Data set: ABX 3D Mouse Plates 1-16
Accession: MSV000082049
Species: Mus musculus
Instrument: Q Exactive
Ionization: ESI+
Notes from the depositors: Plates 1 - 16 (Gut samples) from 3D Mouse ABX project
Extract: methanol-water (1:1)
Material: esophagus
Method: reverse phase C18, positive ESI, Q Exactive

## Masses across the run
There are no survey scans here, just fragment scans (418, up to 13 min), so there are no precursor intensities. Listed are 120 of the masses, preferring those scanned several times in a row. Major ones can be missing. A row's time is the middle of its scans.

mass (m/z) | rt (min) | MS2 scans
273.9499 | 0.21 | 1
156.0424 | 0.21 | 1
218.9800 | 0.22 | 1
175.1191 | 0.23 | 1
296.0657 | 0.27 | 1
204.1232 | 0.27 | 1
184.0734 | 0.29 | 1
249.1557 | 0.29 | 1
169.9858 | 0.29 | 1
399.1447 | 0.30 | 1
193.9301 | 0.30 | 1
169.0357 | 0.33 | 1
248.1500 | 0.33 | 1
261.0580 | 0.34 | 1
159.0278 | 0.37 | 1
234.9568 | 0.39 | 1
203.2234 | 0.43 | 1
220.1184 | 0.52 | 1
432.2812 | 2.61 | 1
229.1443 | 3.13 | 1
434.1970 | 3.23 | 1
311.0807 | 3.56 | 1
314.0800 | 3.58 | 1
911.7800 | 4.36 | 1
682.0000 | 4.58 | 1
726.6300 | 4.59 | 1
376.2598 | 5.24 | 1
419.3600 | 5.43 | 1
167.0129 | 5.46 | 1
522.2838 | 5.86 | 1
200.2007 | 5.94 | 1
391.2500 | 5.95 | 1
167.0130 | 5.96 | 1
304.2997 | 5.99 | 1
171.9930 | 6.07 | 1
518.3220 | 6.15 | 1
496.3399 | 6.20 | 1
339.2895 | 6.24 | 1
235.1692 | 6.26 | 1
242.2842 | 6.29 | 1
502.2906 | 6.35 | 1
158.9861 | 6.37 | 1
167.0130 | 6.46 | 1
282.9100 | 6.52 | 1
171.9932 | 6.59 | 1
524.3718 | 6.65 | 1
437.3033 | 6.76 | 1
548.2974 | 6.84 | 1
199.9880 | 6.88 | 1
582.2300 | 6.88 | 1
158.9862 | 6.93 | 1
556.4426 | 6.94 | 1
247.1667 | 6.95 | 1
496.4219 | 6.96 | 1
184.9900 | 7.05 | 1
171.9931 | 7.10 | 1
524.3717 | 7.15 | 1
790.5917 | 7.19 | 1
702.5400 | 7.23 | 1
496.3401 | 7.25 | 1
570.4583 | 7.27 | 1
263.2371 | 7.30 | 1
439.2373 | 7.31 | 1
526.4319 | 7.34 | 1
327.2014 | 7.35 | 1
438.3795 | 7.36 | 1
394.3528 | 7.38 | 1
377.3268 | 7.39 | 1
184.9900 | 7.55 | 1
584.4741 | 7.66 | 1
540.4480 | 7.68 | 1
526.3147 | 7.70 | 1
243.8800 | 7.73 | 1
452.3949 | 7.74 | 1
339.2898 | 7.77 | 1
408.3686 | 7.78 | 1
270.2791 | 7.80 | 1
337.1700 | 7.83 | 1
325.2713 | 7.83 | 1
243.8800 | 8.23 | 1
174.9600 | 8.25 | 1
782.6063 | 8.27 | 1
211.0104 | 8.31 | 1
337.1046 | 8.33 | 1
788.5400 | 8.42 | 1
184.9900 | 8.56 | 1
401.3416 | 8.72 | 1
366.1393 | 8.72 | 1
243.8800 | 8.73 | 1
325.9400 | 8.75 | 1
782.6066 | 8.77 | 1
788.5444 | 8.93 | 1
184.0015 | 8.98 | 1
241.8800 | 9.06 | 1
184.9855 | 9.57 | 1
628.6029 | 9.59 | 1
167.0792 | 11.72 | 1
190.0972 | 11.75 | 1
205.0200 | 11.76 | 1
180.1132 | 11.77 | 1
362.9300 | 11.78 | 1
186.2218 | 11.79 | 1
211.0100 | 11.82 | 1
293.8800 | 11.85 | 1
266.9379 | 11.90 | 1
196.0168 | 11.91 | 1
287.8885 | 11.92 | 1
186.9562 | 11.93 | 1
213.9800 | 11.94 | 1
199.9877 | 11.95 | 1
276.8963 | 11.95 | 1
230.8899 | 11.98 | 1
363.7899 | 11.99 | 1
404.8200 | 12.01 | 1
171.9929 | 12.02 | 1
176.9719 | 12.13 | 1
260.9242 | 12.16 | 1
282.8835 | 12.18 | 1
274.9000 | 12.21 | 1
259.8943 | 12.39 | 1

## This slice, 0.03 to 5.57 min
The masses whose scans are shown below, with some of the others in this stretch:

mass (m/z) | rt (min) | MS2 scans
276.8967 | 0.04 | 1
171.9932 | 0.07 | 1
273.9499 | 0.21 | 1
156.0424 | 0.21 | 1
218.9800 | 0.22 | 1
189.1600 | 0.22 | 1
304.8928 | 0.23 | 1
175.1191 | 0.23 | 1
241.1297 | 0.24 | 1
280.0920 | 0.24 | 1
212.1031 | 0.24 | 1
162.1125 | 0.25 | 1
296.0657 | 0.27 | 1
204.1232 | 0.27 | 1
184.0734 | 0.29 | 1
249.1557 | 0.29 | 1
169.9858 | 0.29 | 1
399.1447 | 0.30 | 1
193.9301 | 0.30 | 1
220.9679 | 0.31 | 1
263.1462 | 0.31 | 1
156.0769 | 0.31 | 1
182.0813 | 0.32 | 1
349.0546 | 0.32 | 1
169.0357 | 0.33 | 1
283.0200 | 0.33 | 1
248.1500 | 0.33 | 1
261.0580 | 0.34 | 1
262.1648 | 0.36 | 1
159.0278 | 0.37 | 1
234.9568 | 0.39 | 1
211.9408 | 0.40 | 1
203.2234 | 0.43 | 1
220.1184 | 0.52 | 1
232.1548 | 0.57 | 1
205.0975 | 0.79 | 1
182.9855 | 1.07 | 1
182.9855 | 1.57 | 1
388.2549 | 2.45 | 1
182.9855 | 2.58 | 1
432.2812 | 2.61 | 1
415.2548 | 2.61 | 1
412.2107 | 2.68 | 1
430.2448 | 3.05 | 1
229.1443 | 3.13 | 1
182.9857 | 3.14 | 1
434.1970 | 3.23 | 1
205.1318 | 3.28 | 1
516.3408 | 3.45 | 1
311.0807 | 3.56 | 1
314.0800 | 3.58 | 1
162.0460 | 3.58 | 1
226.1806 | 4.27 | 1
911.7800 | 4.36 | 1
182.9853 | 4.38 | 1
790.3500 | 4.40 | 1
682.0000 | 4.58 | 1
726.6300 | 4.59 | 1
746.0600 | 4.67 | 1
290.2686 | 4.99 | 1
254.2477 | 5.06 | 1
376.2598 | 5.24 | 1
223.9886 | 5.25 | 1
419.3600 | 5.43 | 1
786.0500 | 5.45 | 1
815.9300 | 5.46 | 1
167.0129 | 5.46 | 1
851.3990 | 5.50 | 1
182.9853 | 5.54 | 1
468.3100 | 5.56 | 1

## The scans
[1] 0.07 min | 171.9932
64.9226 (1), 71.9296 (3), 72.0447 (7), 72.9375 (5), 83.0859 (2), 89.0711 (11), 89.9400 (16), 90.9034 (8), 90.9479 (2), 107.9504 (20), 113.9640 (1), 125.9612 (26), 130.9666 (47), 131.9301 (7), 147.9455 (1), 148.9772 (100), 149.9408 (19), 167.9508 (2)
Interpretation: Likely inorganic or metal-containing ion. Confidence 0.80.

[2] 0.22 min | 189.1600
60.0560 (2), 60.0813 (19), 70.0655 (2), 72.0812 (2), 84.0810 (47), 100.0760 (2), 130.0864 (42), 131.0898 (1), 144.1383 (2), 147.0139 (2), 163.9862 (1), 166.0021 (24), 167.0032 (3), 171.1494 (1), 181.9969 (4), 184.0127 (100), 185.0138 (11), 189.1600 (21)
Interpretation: Ion formula C9H21N2O2+; adduct and structure open. Some main peaks are unassigned, so the spectrum may be mixed.

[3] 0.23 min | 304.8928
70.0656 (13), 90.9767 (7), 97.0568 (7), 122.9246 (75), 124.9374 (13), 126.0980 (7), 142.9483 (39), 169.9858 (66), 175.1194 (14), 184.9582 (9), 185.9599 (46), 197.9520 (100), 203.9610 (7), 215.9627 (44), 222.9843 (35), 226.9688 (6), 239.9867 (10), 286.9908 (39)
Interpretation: Likely inorganic or metal-containing ion. Confidence 0.80.

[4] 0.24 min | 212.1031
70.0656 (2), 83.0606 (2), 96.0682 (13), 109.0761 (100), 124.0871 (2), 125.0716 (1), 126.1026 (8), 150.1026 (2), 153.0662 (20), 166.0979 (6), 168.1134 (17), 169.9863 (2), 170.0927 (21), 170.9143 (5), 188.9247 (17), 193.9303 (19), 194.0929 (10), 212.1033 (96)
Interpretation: [M+H]+ of C9H13N3O3; best candidate, uncertain: N-Acetyl-3-methylhistidine, CC(=O)NC(Cc1cncn1C)C(=O)O. Confidence 0.69. Likely class: Carboxylic acids and derivatives.
Peaks:
109.0761 = C6H9N2+ (C3H5NO3 lost)
126.1026 = C6H12N3+ (C3H2O3 lost)
153.0662 = C7H9N2O2+ (C2H5NO lost)
166.0979 = C8H12N3O+ (CH2O2 lost)
168.1134 = C8H14N3O+ (CO2 lost)
170.0927 = C7H12N3O2+ (C2H2O lost)
194.0929 = C9H12N3O2+ (H2O lost)
212.1033 = precursor
Chance of each structure for C9H13N3O3 [M+H]+:
N-Acetyl-3-methylhistidine, CC(=O)NC(Cc1cncn1C)C(=O)O: 0.69
N-Acetyl-1-methyl-histidine, CC(=O)NC(Cc1cn(C)cn1)C(=O)O: 0.07
other: 0.24

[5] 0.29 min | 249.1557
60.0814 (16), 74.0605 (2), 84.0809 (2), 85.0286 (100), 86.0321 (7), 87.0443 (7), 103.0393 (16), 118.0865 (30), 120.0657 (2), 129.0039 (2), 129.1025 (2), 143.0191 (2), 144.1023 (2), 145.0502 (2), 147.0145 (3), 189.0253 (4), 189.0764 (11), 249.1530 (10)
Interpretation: Low-mass fragments fit 118.0865 C5H12NO2+, 87.0443 C4H7O2+, 85.0286 C4H5O2+, 60.0814 C3H10N+. Often a marker: 85.0286 (the acylcarnitine marker); isomers are possible. Candidate ion formulas, none certain: C9H21N4O4+, score 0.33. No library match.

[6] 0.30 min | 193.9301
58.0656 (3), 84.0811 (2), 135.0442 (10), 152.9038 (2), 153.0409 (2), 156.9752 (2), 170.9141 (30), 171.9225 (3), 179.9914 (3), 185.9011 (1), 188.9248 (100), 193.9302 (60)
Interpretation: Likely inorganic or metal-containing ion. Confidence 0.80.

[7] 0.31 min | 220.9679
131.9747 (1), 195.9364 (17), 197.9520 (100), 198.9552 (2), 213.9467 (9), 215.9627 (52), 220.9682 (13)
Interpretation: Likely inorganic or metal-containing ion. Confidence 0.80.

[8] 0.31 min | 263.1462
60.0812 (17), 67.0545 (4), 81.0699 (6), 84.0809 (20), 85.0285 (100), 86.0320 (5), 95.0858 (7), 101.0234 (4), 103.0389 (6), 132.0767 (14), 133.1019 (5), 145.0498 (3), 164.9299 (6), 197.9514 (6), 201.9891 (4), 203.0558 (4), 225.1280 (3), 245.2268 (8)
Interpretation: Ion formula C8H19N6O4+; adduct and structure open. A better scan would help confirm this. Confidence 0.96.
Peaks:
60.0812 = C3H10N+
84.0809 = C5H10N+ (C3H9N5O4 lost)
85.0285 = C4H5O2+ (C4H14N6O2 lost)
101.0234 = C4H5O3+ (C4H14N6O lost)
103.0389 = C4H7O3+ (C4H12N6O lost)
132.0767 = C4H10N3O2+ (C4H9N3O2 lost)

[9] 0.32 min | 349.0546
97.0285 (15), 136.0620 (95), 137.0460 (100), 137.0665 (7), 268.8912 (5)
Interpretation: [M+H]+ of C10H13N4O8P; best candidate, uncertain: Inosine-5'-monophosphate, O=c1nc[nH]c2c1ncn2C1OC(COP(=O)(O)O)C(O)C1O. Confidence 0.67. Likely class: Purine nucleotides.
Peaks:
97.0285 = C5H5O2+
137.0460 = C5H5N4O+
Chance of each structure for C10H13N4O8P [M+H]+:
Inosine-5'-monophosphate, O=c1nc[nH]c2c1ncn2C1OC(COP(=O)(O)O)C(O)C1O: 0.67
other: 0.33

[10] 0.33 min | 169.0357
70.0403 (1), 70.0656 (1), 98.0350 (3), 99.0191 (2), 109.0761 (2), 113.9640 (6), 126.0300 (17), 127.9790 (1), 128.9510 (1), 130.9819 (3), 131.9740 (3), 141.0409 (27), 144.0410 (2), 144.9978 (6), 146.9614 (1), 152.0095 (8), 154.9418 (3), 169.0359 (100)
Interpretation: [M+H]+ of C5H4N4O3; best candidate, uncertain: Uric acid, O=c1[nH]c(=O)c2[nH]c(O)nc2[nH]1. Confidence 0.60. Likely class: Imidazopyrimidines.
Peaks:
98.0350 = C3H4N3O+ (C2HNO2 lost)
99.0191 = C3H3N2O2+ (C2H2N2O lost)
126.0300 = C4H4N3O2+ (HNCO lost)
141.0409 = C4H5N4O2+ (CO lost)
169.0359 = precursor
Chance of each structure for C5H4N4O3 [M+H]+:
Uric acid, O=c1[nH]c(=O)c2[nH]c(O)nc2[nH]1: 0.60
2,4-dihydro-1H-pyrazolo[4,3-d]pyrimidine-3,5,7-trione, O=c1[nH]c(=O)c2[nH][nH]c(=O)c2[nH]1: 0.13
other: 0.27

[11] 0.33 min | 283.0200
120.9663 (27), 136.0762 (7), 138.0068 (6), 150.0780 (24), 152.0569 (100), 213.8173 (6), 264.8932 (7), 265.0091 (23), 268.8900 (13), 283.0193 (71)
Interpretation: Likely formula C6H13O9P ([M+Na]+, ion C6H13NaO9P+). Some main peaks are unassigned, so the spectrum may be mixed.

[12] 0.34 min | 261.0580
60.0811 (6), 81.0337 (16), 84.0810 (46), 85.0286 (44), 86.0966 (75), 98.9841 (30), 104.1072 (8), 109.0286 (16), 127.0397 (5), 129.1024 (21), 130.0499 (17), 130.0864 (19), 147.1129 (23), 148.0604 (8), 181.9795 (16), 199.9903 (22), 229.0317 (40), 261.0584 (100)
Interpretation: Precursor loses CH4O to 229.0317. Low-mass fragments fit 130.0499 C5H8NO3+, 109.0286 C6H5O2+, 85.0286 C4H5O2+, 81.0337 C5H5O+, 60.0811 C3H10N+. Often a marker: 85.0286 (the acylcarnitine marker); isomers are possible. No confident formula. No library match.

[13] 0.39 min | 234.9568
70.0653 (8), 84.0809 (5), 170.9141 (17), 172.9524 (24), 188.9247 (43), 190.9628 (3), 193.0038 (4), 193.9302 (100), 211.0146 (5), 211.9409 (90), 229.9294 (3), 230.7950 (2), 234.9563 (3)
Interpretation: Likely inorganic or metal-containing ion. Confidence 0.80.

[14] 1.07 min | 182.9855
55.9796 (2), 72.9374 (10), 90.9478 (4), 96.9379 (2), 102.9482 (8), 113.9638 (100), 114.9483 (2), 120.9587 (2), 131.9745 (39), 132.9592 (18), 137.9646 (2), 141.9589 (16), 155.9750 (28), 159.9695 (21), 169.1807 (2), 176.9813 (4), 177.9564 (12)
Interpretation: Likely inorganic or metal-containing ion. Confidence 0.80.

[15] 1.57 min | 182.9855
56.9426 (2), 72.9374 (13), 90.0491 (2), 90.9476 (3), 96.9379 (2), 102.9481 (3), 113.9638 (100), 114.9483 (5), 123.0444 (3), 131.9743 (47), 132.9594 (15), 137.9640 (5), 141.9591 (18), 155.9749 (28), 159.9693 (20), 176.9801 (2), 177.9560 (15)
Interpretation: Likely inorganic or metal-containing ion. Confidence 0.80.

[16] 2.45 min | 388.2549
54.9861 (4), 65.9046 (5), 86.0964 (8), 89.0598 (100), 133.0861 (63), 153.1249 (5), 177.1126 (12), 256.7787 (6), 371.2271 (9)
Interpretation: Likely Octaethylene glycol, OCCOCCOCCOCCOCCOCCOCCOCCO (C16H34O9, [M+NH4]+). Confidence 0.89. Likely class: Organooxygen compounds.
Peaks:
89.0598 = C4H9O2+ from *CCOCCO
133.0861 = C6H13O3+ from *CCOCCOCCO
177.1126 = C8H17O4+ from *CCOCCOCCOCCO
371.2271 = C16H35O9+ (NH3 lost)
Chance of each structure for C16H34O9 [M+NH4]+:
Octaethylene glycol, OCCOCCOCCOCCOCCOCCOCCOCCO: 0.89
other: 0.11

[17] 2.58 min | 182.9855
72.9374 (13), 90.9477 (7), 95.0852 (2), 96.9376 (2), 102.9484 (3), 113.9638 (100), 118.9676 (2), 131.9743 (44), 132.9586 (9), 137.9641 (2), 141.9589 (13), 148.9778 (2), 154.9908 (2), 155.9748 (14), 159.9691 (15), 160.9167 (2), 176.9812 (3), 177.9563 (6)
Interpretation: Likely inorganic or metal-containing ion. Confidence 0.80.

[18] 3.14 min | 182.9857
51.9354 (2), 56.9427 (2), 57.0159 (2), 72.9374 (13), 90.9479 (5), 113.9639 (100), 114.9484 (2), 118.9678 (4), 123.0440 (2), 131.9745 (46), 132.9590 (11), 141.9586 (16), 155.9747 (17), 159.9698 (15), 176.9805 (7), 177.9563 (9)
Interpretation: Likely inorganic or metal-containing ion. Confidence 0.80.

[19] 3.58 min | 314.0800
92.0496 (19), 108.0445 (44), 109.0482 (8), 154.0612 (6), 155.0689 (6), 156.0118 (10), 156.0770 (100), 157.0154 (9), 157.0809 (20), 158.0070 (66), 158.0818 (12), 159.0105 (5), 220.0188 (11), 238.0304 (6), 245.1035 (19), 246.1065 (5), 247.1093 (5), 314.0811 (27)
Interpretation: Low-mass fragments fit 158.0818 C7H12NO3+, 156.0770 C6H10N3O2+, 154.0612 C6H8N3O2+, 108.0445 C6H6NO+, 92.0496 C6H6N+. No confident formula. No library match.

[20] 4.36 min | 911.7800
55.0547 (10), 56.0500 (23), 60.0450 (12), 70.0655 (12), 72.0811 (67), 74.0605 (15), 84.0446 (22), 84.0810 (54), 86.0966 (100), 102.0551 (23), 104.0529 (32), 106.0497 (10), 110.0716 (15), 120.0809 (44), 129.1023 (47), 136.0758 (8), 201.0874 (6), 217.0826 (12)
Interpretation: Low-mass fragments fit 136.0758 C8H10NO+, 129.1023 C6H13N2O+, 120.0809 C8H10N+, 110.0716 C5H8N3+, 106.0497 C3H8NO3+, 102.0551 C4H8NO2+, 86.0966 C5H12N+, 84.0810 C5H10N+, 84.0446 C4H6NO+, 74.0605 C3H8NO+, 72.0811 C4H10N+, 70.0655 C4H8N+, 60.0450 C2H6NO+, 56.0500 C3H6N+, 55.0547 C4H7+. Often a marker: 120.0809 (phenylalanine immonium), 86.0966 (leucine or isoleucine immonium), 84.0810 (lysine or pipecolate immonium); isomers are possible. No confident formula. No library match.

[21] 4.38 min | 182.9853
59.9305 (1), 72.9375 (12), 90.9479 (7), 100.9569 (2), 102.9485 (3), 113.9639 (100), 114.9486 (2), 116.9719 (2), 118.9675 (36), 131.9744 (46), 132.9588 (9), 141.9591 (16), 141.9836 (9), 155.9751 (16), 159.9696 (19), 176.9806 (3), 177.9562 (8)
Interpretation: Likely inorganic or metal-containing ion. Confidence 0.80.

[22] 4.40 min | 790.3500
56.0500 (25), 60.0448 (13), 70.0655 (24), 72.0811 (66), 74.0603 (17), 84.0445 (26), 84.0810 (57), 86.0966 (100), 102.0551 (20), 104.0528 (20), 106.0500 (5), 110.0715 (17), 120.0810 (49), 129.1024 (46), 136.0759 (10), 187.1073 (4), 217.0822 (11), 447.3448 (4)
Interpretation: Low-mass fragments fit 136.0759 C8H10NO+, 129.1024 C6H13N2O+, 120.0810 C8H10N+, 110.0715 C5H8N3+, 102.0551 C4H8NO2+, 86.0966 C5H12N+, 84.0810 C5H10N+, 84.0445 C4H6NO+, 74.0603 C3H8NO+, 72.0811 C4H10N+, 70.0655 C4H8N+, 60.0448 C2H6NO+, 56.0500 C3H6N+. Often a marker: 120.0810 (phenylalanine immonium), 110.0715 (histidine immonium), 86.0966 (leucine or isoleucine immonium); isomers are possible. No confident formula. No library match.

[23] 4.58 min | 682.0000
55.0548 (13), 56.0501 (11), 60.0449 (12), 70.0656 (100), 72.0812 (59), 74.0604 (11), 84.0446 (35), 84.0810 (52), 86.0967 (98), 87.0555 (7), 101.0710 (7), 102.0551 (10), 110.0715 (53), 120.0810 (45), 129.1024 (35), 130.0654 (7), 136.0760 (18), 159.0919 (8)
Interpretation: Low-mass fragments fit 159.0919 C10H11N2+, 136.0760 C8H10NO+, 130.0654 C9H8N+, 129.1024 C6H13N2O+, 120.0810 C8H10N+, 110.0715 C5H8N3+, 102.0551 C4H8NO2+, 101.0710 C4H9N2O+, 87.0555 C3H7N2O+, 86.0967 C5H12N+, 84.0810 C5H10N+, 84.0446 C4H6NO+, 74.0604 C3H8NO+, 72.0812 C4H10N+, 70.0656 C4H8N+, 60.0449 C2H6NO+, 56.0501 C3H6N+, 55.0548 C4H7+. Often a marker: 136.0760 (tyrosine immonium), 120.0810 (phenylalanine immonium), 110.0715 (histidine immonium); isomers are possible. No confident formula. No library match.

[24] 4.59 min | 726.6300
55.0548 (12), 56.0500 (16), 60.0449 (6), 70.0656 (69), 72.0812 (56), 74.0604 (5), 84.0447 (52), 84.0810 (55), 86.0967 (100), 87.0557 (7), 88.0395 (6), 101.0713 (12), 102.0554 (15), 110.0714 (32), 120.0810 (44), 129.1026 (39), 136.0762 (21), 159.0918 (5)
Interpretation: Low-mass fragments fit 159.0918 C10H11N2+, 136.0762 C8H10NO+, 129.1026 C6H13N2O+, 120.0810 C8H10N+, 110.0714 C5H8N3+, 102.0554 C4H8NO2+, 101.0713 C4H9N2O+, 88.0395 C3H6NO2+, 87.0557 C3H7N2O+, 86.0967 C5H12N+, 84.0810 C5H10N+, 84.0447 C4H6NO+, 74.0604 C3H8NO+, 72.0812 C4H10N+, 70.0656 C4H8N+, 60.0449 C2H6NO+, 56.0500 C3H6N+, 55.0548 C4H7+. Often a marker: 136.0762 (tyrosine immonium), 120.0810 (phenylalanine immonium), 110.0714 (histidine immonium); isomers are possible. No confident formula. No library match.

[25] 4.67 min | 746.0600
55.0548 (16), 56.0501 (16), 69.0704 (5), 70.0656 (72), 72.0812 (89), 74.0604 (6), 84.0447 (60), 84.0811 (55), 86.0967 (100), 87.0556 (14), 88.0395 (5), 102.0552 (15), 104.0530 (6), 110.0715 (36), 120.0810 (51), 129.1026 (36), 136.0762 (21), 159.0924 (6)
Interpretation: Low-mass fragments fit 159.0924 C10H11N2+, 136.0762 C8H10NO+, 129.1026 C6H13N2O+, 120.0810 C8H10N+, 110.0715 C5H8N3+, 102.0552 C4H8NO2+, 88.0395 C3H6NO2+, 87.0556 C3H7N2O+, 86.0967 C5H12N+, 84.0811 C5H10N+, 84.0447 C4H6NO+, 74.0604 C3H8NO+, 72.0812 C4H10N+, 70.0656 C4H8N+, 56.0501 C3H6N+, 55.0548 C4H7+. Often a marker: 136.0762 (tyrosine immonium), 120.0810 (phenylalanine immonium), 110.0715 (histidine immonium); isomers are possible. No confident formula. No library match.

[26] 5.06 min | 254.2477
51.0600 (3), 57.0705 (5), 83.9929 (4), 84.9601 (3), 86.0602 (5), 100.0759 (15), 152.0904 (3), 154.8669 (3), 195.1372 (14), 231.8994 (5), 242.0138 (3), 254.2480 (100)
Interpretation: Ion formula C16H32NO+; adduct and structure open. A better scan would help confirm this.

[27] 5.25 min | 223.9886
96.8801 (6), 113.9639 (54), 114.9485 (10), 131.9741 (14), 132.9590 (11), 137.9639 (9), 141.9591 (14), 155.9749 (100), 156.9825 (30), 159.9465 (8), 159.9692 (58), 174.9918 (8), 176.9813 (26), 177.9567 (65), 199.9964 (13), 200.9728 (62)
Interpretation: Likely inorganic or metal-containing ion. Confidence 0.80.

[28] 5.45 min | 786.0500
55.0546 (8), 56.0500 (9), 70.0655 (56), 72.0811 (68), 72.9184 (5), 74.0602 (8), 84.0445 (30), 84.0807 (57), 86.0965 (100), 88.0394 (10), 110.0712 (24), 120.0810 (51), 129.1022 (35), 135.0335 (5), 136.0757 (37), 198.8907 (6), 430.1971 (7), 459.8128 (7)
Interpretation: Low-mass fragments fit 136.0757 C8H10NO+, 129.1022 C6H13N2O+, 120.0810 C8H10N+, 110.0712 C5H8N3+, 88.0394 C3H6NO2+, 86.0965 C5H12N+, 84.0807 C5H10N+, 84.0445 C4H6NO+, 74.0602 C3H8NO+, 72.0811 C4H10N+, 70.0655 C4H8N+, 56.0500 C3H6N+, 55.0546 C4H7+. Often a marker: 136.0757 (tyrosine immonium), 120.0810 (phenylalanine immonium), 110.0712 (histidine immonium); isomers are possible. No confident formula. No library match.

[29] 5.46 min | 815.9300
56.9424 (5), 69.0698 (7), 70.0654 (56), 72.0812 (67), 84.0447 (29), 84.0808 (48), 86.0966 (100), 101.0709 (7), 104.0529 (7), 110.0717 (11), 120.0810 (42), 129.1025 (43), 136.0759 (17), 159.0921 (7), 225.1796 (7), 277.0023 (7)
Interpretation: Low-mass fragments fit 159.0921 C10H11N2+, 136.0759 C8H10NO+, 129.1025 C6H13N2O+, 120.0810 C8H10N+, 110.0717 C5H8N3+, 101.0709 C4H9N2O+, 86.0966 C5H12N+, 84.0808 C5H10N+, 84.0447 C4H6NO+, 72.0812 C4H10N+, 70.0654 C4H8N+, 69.0698 C5H9+. Often a marker: 136.0759 (tyrosine immonium), 120.0810 (phenylalanine immonium), 86.0966 (leucine or isoleucine immonium); isomers are possible. No confident formula. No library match.

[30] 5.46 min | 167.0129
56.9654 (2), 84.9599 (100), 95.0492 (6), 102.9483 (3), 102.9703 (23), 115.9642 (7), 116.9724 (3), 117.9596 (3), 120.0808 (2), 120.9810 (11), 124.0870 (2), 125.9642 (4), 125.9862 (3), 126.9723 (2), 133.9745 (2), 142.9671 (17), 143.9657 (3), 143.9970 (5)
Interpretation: Likely inorganic or metal-containing ion. Confidence 0.80.

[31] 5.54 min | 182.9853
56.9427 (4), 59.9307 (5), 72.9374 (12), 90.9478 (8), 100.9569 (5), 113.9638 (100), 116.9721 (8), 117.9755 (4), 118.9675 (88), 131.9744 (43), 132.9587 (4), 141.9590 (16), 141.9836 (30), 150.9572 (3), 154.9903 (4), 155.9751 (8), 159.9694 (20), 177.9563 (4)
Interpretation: Likely inorganic or metal-containing ion. Confidence 0.80.

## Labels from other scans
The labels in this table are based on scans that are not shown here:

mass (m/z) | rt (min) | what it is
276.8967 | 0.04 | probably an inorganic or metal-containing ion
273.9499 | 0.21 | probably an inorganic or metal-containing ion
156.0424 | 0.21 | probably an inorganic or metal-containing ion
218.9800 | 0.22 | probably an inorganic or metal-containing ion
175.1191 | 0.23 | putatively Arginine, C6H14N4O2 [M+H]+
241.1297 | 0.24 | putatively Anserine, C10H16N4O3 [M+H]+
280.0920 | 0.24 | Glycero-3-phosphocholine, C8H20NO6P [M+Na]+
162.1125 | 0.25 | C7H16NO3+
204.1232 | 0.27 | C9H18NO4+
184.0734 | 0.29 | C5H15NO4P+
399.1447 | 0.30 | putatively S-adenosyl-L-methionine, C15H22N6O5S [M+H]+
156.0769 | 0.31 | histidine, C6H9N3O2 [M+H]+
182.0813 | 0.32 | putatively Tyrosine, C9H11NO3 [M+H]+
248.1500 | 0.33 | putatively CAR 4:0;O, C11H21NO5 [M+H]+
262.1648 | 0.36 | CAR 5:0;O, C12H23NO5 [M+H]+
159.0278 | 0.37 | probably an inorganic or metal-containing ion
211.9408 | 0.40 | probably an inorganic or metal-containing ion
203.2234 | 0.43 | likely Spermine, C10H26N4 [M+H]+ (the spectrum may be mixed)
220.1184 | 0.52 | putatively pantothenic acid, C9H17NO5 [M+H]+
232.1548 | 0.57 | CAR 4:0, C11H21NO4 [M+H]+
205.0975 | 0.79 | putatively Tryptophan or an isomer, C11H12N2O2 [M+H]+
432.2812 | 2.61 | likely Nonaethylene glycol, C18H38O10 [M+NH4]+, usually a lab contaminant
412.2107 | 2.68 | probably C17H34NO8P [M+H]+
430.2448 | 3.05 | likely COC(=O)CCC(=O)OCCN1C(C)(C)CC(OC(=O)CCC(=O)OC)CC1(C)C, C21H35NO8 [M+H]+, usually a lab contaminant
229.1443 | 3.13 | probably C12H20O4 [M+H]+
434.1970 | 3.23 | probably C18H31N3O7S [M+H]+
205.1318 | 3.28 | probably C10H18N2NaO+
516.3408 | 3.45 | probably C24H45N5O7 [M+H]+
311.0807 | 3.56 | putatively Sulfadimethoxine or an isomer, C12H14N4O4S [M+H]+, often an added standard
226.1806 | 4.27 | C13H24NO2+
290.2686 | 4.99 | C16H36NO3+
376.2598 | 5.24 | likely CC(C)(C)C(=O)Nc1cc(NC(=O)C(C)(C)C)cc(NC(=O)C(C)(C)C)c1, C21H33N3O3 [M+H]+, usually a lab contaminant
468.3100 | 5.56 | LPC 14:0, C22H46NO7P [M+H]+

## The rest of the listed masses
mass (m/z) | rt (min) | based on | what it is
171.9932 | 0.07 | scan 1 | probably an inorganic or metal-containing ion
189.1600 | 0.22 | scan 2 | probably C9H21N2O2+ (the spectrum may be mixed)
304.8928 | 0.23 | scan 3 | probably an inorganic or metal-containing ion
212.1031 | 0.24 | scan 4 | tentatively N-Acetyl-3-methylhistidine, C9H13N3O3 [M+H]+
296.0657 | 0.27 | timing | probably [M+K]+ of the molecule that gives 280.0920 (Glycero-3-phosphocholine)
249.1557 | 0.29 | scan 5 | unlabelled
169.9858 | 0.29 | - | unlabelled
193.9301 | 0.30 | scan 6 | probably an inorganic or metal-containing ion
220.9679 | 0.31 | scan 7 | probably an inorganic or metal-containing ion
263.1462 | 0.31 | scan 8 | probably C8H19N6O4+
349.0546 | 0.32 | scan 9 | tentatively Inosine-5'-monophosphate, C10H13N4O8P [M+H]+
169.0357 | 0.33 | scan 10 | tentatively Uric acid, C5H4N4O3 [M+H]+
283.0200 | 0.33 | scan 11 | probably C6H13O9P [M+Na]+ (the spectrum may be mixed)
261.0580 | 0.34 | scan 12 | unlabelled
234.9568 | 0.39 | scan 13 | probably an inorganic or metal-containing ion
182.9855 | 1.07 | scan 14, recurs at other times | probably an inorganic or metal-containing ion (perhaps background, or a peak's tail)
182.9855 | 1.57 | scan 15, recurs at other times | probably an inorganic or metal-containing ion (perhaps background, or a peak's tail)
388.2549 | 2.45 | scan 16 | likely Octaethylene glycol, C16H34O9 [M+NH4]+, usually a lab contaminant
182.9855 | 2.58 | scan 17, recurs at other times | probably an inorganic or metal-containing ion (perhaps background, or a peak's tail)
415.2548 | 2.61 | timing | probably [M+H]+ of the molecule that gives 432.2812 (likely Nonaethylene glycol), usually a lab contaminant
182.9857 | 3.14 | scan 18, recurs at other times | probably an inorganic or metal-containing ion (perhaps background, or a peak's tail)
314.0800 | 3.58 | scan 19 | unlabelled
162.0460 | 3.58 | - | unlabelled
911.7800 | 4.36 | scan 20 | unlabelled
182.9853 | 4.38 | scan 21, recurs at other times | probably an inorganic or metal-containing ion (perhaps background, or a peak's tail)
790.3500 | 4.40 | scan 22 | unlabelled
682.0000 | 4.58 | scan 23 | unlabelled
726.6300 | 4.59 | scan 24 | unlabelled
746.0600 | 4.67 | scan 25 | unlabelled
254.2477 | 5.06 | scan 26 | probably C16H32NO+
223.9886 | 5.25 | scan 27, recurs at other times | probably an inorganic or metal-containing ion (perhaps background, or a peak's tail)
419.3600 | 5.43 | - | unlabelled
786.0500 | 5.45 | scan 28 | unlabelled
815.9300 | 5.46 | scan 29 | unlabelled
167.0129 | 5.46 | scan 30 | probably an inorganic or metal-containing ion
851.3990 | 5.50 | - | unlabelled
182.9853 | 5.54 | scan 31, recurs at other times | probably an inorganic or metal-containing ion (perhaps background, or a peak's tail)

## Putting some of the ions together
- At 0.24 min, 2 masses probably come from one molecule, Glycero-3-phosphocholine (C8H20NO6P): 280.0920 [M+Na]+ and 296.0657 [M+K]+.
- At 2.61 min, 2 masses probably come from one molecule, likely Nonaethylene glycol (C18H38O10), usually a lab contaminant: 432.2812 [M+NH4]+ and 415.2548 [M+H]+.